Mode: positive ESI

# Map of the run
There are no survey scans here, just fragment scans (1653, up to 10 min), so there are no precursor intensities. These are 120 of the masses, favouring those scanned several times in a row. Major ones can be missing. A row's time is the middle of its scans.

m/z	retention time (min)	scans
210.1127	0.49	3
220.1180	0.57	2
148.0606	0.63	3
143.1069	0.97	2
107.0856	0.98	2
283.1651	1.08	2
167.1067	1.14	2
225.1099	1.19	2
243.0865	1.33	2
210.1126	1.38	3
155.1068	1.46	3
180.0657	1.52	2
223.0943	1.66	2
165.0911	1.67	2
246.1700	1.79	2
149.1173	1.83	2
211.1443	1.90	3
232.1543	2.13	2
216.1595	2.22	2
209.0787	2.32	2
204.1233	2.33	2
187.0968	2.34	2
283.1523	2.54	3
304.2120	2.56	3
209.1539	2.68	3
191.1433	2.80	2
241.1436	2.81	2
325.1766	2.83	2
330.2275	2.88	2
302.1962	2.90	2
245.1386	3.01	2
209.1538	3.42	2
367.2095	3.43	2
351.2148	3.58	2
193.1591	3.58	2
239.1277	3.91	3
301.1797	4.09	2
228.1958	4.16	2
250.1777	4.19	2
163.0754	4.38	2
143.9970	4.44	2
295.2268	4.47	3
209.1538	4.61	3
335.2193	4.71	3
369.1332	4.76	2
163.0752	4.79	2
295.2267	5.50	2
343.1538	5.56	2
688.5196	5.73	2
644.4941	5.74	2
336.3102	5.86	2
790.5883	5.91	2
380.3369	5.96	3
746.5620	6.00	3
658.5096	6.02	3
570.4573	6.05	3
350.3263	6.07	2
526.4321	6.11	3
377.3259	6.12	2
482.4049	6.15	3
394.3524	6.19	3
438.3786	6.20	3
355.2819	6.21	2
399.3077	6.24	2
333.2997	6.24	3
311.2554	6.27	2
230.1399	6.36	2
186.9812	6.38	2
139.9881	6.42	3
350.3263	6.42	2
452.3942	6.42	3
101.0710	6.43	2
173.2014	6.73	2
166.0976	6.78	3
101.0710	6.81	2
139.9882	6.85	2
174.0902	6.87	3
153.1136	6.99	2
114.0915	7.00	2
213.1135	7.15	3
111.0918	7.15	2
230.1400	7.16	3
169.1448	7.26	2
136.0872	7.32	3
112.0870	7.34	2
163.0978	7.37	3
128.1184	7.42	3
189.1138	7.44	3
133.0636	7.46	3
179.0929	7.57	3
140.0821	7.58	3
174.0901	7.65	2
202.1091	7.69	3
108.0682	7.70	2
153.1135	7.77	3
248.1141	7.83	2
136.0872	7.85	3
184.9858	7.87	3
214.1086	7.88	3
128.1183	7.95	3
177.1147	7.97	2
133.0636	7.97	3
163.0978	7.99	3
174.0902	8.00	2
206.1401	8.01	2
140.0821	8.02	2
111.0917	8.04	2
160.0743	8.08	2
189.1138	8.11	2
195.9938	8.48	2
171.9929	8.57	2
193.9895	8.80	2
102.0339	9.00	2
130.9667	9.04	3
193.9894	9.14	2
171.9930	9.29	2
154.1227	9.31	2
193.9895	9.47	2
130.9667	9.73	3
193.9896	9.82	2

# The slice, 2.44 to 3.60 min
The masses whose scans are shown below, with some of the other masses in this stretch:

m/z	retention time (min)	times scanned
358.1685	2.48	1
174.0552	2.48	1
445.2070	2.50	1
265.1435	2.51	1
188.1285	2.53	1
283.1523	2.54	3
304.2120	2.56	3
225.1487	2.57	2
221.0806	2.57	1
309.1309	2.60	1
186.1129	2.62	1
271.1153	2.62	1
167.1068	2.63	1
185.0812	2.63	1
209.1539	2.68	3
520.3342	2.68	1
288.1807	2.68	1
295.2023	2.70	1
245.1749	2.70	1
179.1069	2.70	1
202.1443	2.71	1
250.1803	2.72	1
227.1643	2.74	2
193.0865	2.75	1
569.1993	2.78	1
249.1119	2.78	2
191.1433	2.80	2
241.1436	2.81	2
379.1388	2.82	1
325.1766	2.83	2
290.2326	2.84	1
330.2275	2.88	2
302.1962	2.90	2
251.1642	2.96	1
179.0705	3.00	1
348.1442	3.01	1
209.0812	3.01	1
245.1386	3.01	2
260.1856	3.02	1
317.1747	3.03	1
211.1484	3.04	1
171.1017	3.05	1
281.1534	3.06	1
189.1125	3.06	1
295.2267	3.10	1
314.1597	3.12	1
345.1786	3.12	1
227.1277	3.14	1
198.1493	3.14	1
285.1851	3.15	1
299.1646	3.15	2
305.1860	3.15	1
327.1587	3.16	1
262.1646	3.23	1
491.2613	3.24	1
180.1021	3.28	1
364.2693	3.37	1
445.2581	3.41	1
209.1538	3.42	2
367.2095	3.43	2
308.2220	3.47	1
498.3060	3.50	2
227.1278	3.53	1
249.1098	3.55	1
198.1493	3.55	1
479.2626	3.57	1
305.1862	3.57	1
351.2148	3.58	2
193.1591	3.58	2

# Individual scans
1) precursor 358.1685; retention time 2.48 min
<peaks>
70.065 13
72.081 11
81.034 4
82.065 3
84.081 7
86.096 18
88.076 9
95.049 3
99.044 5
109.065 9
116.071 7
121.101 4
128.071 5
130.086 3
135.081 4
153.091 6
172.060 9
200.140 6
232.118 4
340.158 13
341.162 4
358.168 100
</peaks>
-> Assigned product ions: 340.158 C17H26NO4S+, 86.096 C5H12N+, 70.065 C4H8N+. Precursor ion composition C17H28NO5S+; no structure assigned.

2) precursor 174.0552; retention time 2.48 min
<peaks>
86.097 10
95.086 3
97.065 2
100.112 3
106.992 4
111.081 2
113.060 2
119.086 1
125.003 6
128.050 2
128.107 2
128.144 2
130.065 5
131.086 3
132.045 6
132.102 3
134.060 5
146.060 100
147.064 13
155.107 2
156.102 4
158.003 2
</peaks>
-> C10H8NO2+; most likely C10H7NO2 as [M+H]+. No structure assigned.
Structure candidates for C10H7NO2 [M+H]+, most likely first: 0.42 2-quinolinecarboxylic acid, O=C(O)c1ccc2ccccc2n1; 0.58 not listed

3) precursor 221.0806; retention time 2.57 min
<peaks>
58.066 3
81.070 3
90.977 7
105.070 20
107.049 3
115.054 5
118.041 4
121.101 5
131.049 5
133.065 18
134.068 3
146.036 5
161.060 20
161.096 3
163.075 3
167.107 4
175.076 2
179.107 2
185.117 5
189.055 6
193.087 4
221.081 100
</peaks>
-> Assigned ions: 189.055 C11H9O3+, 161.060 C10H9O2+, 133.065 C9H9O+, 131.049 C9H7O+, 121.101 C9H13+, 105.070 C8H9+. The ion is C12H13O4+.

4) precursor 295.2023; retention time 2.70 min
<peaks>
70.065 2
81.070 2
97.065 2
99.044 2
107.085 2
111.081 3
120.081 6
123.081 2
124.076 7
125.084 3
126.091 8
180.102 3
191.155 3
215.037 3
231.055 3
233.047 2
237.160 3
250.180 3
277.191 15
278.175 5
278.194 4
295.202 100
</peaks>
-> Assigned ions: 278.175 C16H24NO3+, 277.191 C16H25N2O2+, 126.091 C7H12NO+, 124.076 C7H10NO+, 120.081 C8H10N+, 111.081 C7H11O+. Ion formula probably C16H27N2O3+.

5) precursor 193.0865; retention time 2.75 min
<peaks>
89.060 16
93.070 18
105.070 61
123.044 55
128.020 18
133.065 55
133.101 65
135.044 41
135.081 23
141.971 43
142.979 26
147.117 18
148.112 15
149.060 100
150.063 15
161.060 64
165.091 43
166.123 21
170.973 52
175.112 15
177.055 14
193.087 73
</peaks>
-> Losses from the precursor: CO to 165.091, CH4O to 161.060, C2H4O2 to 133.065. Low-mass fragments fit 135.081 C9H11O+, 133.101 C10H13+, 123.044 C7H7O2+, 105.070 C8H9+, 93.070 C7H9+.

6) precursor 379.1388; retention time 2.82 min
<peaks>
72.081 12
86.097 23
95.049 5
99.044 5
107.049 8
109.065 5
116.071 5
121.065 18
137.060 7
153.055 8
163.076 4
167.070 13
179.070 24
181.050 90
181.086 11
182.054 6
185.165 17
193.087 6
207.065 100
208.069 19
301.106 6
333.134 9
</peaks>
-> Low-mass fragments fit 153.055 C8H9O3+, 121.065 C8H9O+, 107.049 C7H7O+, 86.097 C5H12N+, 72.081 C4H10N+.

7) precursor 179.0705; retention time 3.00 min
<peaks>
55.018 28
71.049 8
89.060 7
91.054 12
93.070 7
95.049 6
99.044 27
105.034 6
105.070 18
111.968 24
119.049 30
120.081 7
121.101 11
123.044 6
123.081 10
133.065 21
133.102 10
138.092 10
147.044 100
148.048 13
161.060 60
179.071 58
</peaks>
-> Peaks explained: 161.060 C10H9O2+, 147.044 C9H7O2+, 133.065 C9H9O+, 119.049 C8H7O+, 105.070 C8H9+, 55.018 C3H3O+. [M+H]+ of C10H10O3. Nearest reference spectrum Coniferyl aldehyde, COc1cc(C=CC=O)ccc1O; the fit is partial, so an isomer is as likely.

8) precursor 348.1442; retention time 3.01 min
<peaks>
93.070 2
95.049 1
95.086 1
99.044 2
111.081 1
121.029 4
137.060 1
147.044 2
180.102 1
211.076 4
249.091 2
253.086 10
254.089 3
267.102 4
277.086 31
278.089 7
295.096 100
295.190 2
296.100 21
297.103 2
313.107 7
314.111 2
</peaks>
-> Fragment formulas: 295.096 C18H15O4+, 277.086 C18H13O3+, 253.086 C16H13O3+. C18H22NO6+; most likely C18H18O6 as [M+NH4]+. No structure assigned.
Structure candidates for C18H18O6 [M+NH4]+, most likely first: 0.09 O=C(O)CCc1ccc(Oc2cc(CCC(=O)O)ccc2O)cc1; 0.08 O=C(O)CCc1ccc(O)c(-c2cc(CCC(=O)O)ccc2O)c1; 0.03 O=C(O)CC(c1cccc(O)c1)C(CC(=O)O)c1cccc(O)c1 (in silico); 0.80 not listed

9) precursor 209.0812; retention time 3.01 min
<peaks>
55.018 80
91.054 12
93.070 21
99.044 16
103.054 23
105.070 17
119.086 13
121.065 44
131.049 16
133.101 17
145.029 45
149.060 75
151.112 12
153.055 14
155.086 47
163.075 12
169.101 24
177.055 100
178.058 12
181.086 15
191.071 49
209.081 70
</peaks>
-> The precursor loses CH4O (methanol) to 177.055. Characteristic ions: 177.055 feruloyl acylium. [M+H]+ of C11H12O4. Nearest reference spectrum Sinapaldehyde, COc1cc(C=CC=O)cc(OC)c1O; the fit is partial, so an isomer is as likely.

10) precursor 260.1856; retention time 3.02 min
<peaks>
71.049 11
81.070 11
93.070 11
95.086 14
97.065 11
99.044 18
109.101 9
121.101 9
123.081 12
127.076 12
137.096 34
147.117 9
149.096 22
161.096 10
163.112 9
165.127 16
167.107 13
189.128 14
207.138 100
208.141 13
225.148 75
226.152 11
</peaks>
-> Fragments: 225.148 C13H21O3+, 207.138 C13H19O2+, 137.096 C9H13O+. C13H26NO4+; most likely C13H22O4 as [M+NH4]+. No structure assigned.

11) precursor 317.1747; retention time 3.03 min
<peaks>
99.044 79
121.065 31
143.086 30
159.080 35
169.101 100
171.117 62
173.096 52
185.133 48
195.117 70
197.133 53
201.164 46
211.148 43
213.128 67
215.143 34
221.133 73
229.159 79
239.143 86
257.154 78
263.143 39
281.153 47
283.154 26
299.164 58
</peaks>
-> Peaks explained: 239.143 C17H19O+, 169.101 C13H13+. The ion is C19H25O4+.

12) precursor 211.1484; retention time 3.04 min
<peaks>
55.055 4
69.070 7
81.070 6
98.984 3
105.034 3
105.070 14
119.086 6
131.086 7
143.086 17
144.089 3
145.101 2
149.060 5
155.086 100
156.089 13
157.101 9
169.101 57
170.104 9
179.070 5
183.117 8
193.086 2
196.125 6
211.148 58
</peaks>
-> Assigned product ions: 183.117 C14H15+, 169.101 C13H13+, 157.101 C12H13+, 155.086 C12H11+, 143.086 C11H11+, 105.070 C8H9+. Ion formula probably C16H19+.

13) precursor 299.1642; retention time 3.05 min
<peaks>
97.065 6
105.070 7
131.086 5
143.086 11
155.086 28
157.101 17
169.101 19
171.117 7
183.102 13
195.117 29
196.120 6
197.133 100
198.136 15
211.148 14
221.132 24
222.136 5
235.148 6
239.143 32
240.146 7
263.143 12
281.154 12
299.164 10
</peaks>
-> Assigned ions: 239.143 C17H19O+, 221.132 C17H17+, 197.133 C15H17+, 195.117 C15H15+, 169.101 C13H13+, 155.086 C12H11+. The ion is C19H23O3+.

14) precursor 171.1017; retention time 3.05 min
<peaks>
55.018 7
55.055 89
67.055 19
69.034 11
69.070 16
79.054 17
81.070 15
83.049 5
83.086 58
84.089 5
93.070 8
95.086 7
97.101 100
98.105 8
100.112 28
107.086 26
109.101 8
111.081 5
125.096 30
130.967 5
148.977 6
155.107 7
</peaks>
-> The ion is C9H15O3+.

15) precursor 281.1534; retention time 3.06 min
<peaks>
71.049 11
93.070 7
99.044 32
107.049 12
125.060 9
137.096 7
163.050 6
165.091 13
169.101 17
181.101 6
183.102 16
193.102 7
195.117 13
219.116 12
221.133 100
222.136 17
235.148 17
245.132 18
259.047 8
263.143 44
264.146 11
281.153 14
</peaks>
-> Fragment formulas: 263.143 C19H19O+, 221.133 C17H17+, 99.044 C5H7O2+. The ion is C19H21O2+.

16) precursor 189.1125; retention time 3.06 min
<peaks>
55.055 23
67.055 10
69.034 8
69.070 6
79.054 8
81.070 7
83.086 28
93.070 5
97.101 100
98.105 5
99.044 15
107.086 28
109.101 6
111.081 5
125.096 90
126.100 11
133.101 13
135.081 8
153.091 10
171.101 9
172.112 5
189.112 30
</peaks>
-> Assigned product ions: 125.096 C8H13O+, 97.101 C7H13+, 83.086 C6H11+. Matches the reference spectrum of Azelaic acid. Formula C9H16O4, ion [M+H]+, structure O=C(O)CCCCCCCC(=O)O. Shorthand FA 9:1;O2. No standard was run, so an isomer is possible.

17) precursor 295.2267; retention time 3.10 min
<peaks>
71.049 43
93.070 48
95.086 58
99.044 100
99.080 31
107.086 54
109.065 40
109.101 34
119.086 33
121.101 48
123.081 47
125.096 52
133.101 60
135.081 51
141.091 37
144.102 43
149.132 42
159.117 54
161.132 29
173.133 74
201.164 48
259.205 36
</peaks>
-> Assigned ions: 159.117 C12H15+, 133.101 C10H13+, 99.044 C5H7O2+, 95.086 C7H11+. C18H31O3+; most likely C18H30O3 as [M+H]+. No structure assigned.

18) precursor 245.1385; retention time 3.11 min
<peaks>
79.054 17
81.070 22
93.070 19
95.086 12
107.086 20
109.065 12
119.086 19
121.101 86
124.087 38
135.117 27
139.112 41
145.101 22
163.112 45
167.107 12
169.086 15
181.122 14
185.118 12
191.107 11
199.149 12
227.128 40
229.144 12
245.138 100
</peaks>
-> C12H21O5+; most likely C12H20O5 as [M+H]+. No structure assigned.
Structure candidates for C12H20O5 [M+H]+, most likely first: 0.09 Pandangolide 1a, CC1CCCCCC(O)C(=O)C(O)CC(=O)O1; 0.05 6-[5-(carboxymethyl)oxolan-2-yl]hexanoic acid, O=C(O)CCCCCC1CCC(CC(=O)O)O1; 0.03 O=C(O)CCCCCCCC1OC(=O)CC1O; 0.83 not listed

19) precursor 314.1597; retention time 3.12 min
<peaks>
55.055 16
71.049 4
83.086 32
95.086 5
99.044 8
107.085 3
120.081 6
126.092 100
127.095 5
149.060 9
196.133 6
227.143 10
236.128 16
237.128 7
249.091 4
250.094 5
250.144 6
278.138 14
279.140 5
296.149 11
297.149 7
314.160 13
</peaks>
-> Fragment formulas: 296.149 C15H22NO5+, 278.138 C15H20NO4+, 236.128 C13H18NO3+, 126.092 C7H12NO+, 83.086 C6H11+, 55.055 C4H7+. The ion is C15H24NO6+.

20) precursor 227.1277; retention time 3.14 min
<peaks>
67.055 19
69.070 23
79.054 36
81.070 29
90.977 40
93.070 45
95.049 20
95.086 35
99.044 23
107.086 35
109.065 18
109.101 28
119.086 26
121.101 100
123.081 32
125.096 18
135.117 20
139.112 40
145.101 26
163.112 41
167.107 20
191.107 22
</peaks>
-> The ion is C12H19O4+.

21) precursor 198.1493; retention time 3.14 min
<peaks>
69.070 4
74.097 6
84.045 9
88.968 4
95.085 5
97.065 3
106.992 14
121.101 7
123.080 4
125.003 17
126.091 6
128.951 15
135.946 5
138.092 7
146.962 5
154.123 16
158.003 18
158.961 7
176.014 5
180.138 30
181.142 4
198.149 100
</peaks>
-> The ion is C11H20NO2+. Another ion of the same compound would help confirm this.

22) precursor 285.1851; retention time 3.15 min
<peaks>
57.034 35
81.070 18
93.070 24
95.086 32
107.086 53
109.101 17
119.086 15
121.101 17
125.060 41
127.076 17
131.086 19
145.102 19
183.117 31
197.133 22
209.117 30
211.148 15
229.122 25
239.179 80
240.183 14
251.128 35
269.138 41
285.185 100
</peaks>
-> Peaks explained: 239.179 C18H23+, 125.060 C7H9O2+, 107.086 C8H11+. The ion is C19H25O2+.

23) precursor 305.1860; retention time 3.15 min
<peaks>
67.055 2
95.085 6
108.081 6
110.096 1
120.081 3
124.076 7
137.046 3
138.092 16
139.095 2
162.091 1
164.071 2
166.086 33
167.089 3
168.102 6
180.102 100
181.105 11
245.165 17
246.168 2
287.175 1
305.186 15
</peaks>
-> Fragment formulas: 245.165 C15H21N2O+, 180.102 C10H14NO2+, 168.102 C9H14NO2+, 166.086 C9H12NO2+, 138.092 C8H12NO+, 124.076 C7H10NO+. The ion is C17H25N2O3+.

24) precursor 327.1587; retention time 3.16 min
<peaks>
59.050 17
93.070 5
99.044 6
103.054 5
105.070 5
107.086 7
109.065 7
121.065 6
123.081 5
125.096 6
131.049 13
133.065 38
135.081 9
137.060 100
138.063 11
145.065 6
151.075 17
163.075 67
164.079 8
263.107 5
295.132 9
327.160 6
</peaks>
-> Assigned product ions: 163.075 C10H11O2+, 137.060 C8H9O2+. The ion is C20H23O4+.

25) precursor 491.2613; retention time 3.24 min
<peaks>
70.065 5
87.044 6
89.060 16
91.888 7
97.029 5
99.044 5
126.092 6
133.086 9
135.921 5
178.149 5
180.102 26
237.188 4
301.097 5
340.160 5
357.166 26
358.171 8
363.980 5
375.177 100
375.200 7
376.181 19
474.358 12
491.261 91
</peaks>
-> Fragments: 375.200 C16H32NaO8+, 375.177 C19H28NaO6+, 357.166 C19H26NaO5+, 133.086 C6H13O3+, 89.060 C4H9O2+, 87.044 C4H7O2+. C25H40NaO8+; most likely C25H40O8 as [M+Na]+. No structure assigned.

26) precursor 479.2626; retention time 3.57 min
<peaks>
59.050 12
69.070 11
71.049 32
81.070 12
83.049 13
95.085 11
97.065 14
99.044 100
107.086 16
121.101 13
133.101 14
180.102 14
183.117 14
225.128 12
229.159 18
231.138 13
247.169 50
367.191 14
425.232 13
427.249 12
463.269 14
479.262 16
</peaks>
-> Losses from the precursor: 3 H2O to 425.232. Ion formula probably C26H39O8+. Another ion of the same compound would help confirm this.

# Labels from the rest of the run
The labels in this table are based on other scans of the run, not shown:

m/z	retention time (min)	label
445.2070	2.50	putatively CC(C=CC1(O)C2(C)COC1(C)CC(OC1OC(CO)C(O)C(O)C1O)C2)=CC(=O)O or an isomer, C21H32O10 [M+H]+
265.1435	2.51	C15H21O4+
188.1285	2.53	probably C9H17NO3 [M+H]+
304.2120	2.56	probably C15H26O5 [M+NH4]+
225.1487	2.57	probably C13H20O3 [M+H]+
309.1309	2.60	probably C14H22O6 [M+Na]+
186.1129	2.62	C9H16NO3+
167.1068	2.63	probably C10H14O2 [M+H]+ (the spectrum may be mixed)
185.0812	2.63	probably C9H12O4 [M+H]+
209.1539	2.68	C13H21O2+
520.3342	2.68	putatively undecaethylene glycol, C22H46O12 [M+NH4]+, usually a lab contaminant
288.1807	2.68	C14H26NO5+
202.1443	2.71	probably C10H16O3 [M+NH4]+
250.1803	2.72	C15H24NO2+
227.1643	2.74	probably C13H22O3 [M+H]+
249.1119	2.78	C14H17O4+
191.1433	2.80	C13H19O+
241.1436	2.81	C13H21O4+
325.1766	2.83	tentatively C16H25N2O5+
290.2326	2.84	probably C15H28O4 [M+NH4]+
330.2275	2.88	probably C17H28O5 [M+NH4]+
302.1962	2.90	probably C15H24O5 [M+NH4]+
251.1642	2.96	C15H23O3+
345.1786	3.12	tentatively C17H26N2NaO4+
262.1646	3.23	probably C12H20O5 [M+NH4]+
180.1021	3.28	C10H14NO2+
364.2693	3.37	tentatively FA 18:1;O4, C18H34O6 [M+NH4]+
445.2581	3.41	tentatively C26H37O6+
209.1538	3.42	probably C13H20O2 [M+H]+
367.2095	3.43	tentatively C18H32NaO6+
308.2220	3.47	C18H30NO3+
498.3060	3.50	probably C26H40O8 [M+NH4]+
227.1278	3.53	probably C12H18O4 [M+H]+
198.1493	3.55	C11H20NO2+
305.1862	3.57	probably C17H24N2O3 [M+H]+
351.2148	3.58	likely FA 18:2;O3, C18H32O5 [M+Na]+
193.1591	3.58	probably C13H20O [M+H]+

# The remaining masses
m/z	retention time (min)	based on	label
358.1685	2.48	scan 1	C17H28NO5S+
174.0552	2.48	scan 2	probably C10H7NO2 [M+H]+
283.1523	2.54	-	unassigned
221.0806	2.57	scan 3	C12H13O4+
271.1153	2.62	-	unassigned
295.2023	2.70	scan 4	tentatively C16H27N2O3+
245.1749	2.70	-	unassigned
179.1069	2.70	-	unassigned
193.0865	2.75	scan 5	unassigned
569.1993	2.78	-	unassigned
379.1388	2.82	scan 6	unassigned
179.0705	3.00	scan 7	tentatively Coniferyl aldehyde or an isomer, C10H10O3 [M+H]+
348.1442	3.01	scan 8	probably C18H18O6 [M+NH4]+
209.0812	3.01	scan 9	tentatively Sinapaldehyde or an isomer, C11H12O4 [M+H]+
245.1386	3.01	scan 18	probably C12H20O5 [M+H]+
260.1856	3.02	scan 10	probably C13H22O4 [M+NH4]+
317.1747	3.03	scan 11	C19H25O4+
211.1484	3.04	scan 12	tentatively C16H19+
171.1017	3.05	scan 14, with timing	probably [M+H-H2O]+ of the molecule that gives 189.1125 (putatively Azelaic acid)
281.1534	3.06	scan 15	C19H21O2+
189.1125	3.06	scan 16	putatively Azelaic acid, C9H16O4 [M+H]+
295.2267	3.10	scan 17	probably C18H30O3 [M+H]+
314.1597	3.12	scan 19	C15H24NO6+
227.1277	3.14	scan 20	C12H19O4+
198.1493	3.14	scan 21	probably C11H20NO2+
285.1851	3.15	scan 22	C19H25O2+
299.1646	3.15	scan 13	C19H23O3+
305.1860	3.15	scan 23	C17H25N2O3+
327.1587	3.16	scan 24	C20H23O4+
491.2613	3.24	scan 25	probably C25H40O8 [M+Na]+
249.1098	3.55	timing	probably [M+Na]+ of the molecule that gives 227.1278 (C12H18O4)
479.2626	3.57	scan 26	tentatively C26H39O8+

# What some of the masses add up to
- At 3.06 min, 2 masses probably come from one molecule, putatively Azelaic acid (C9H16O4): 189.1125 [M+H]+ and 171.1017 [M+H-H2O]+.
- At 3.53 min, 2 masses probably come from one molecule, C12H18O4: 227.1278 [M+H]+ and 249.1098 [M+Na]+.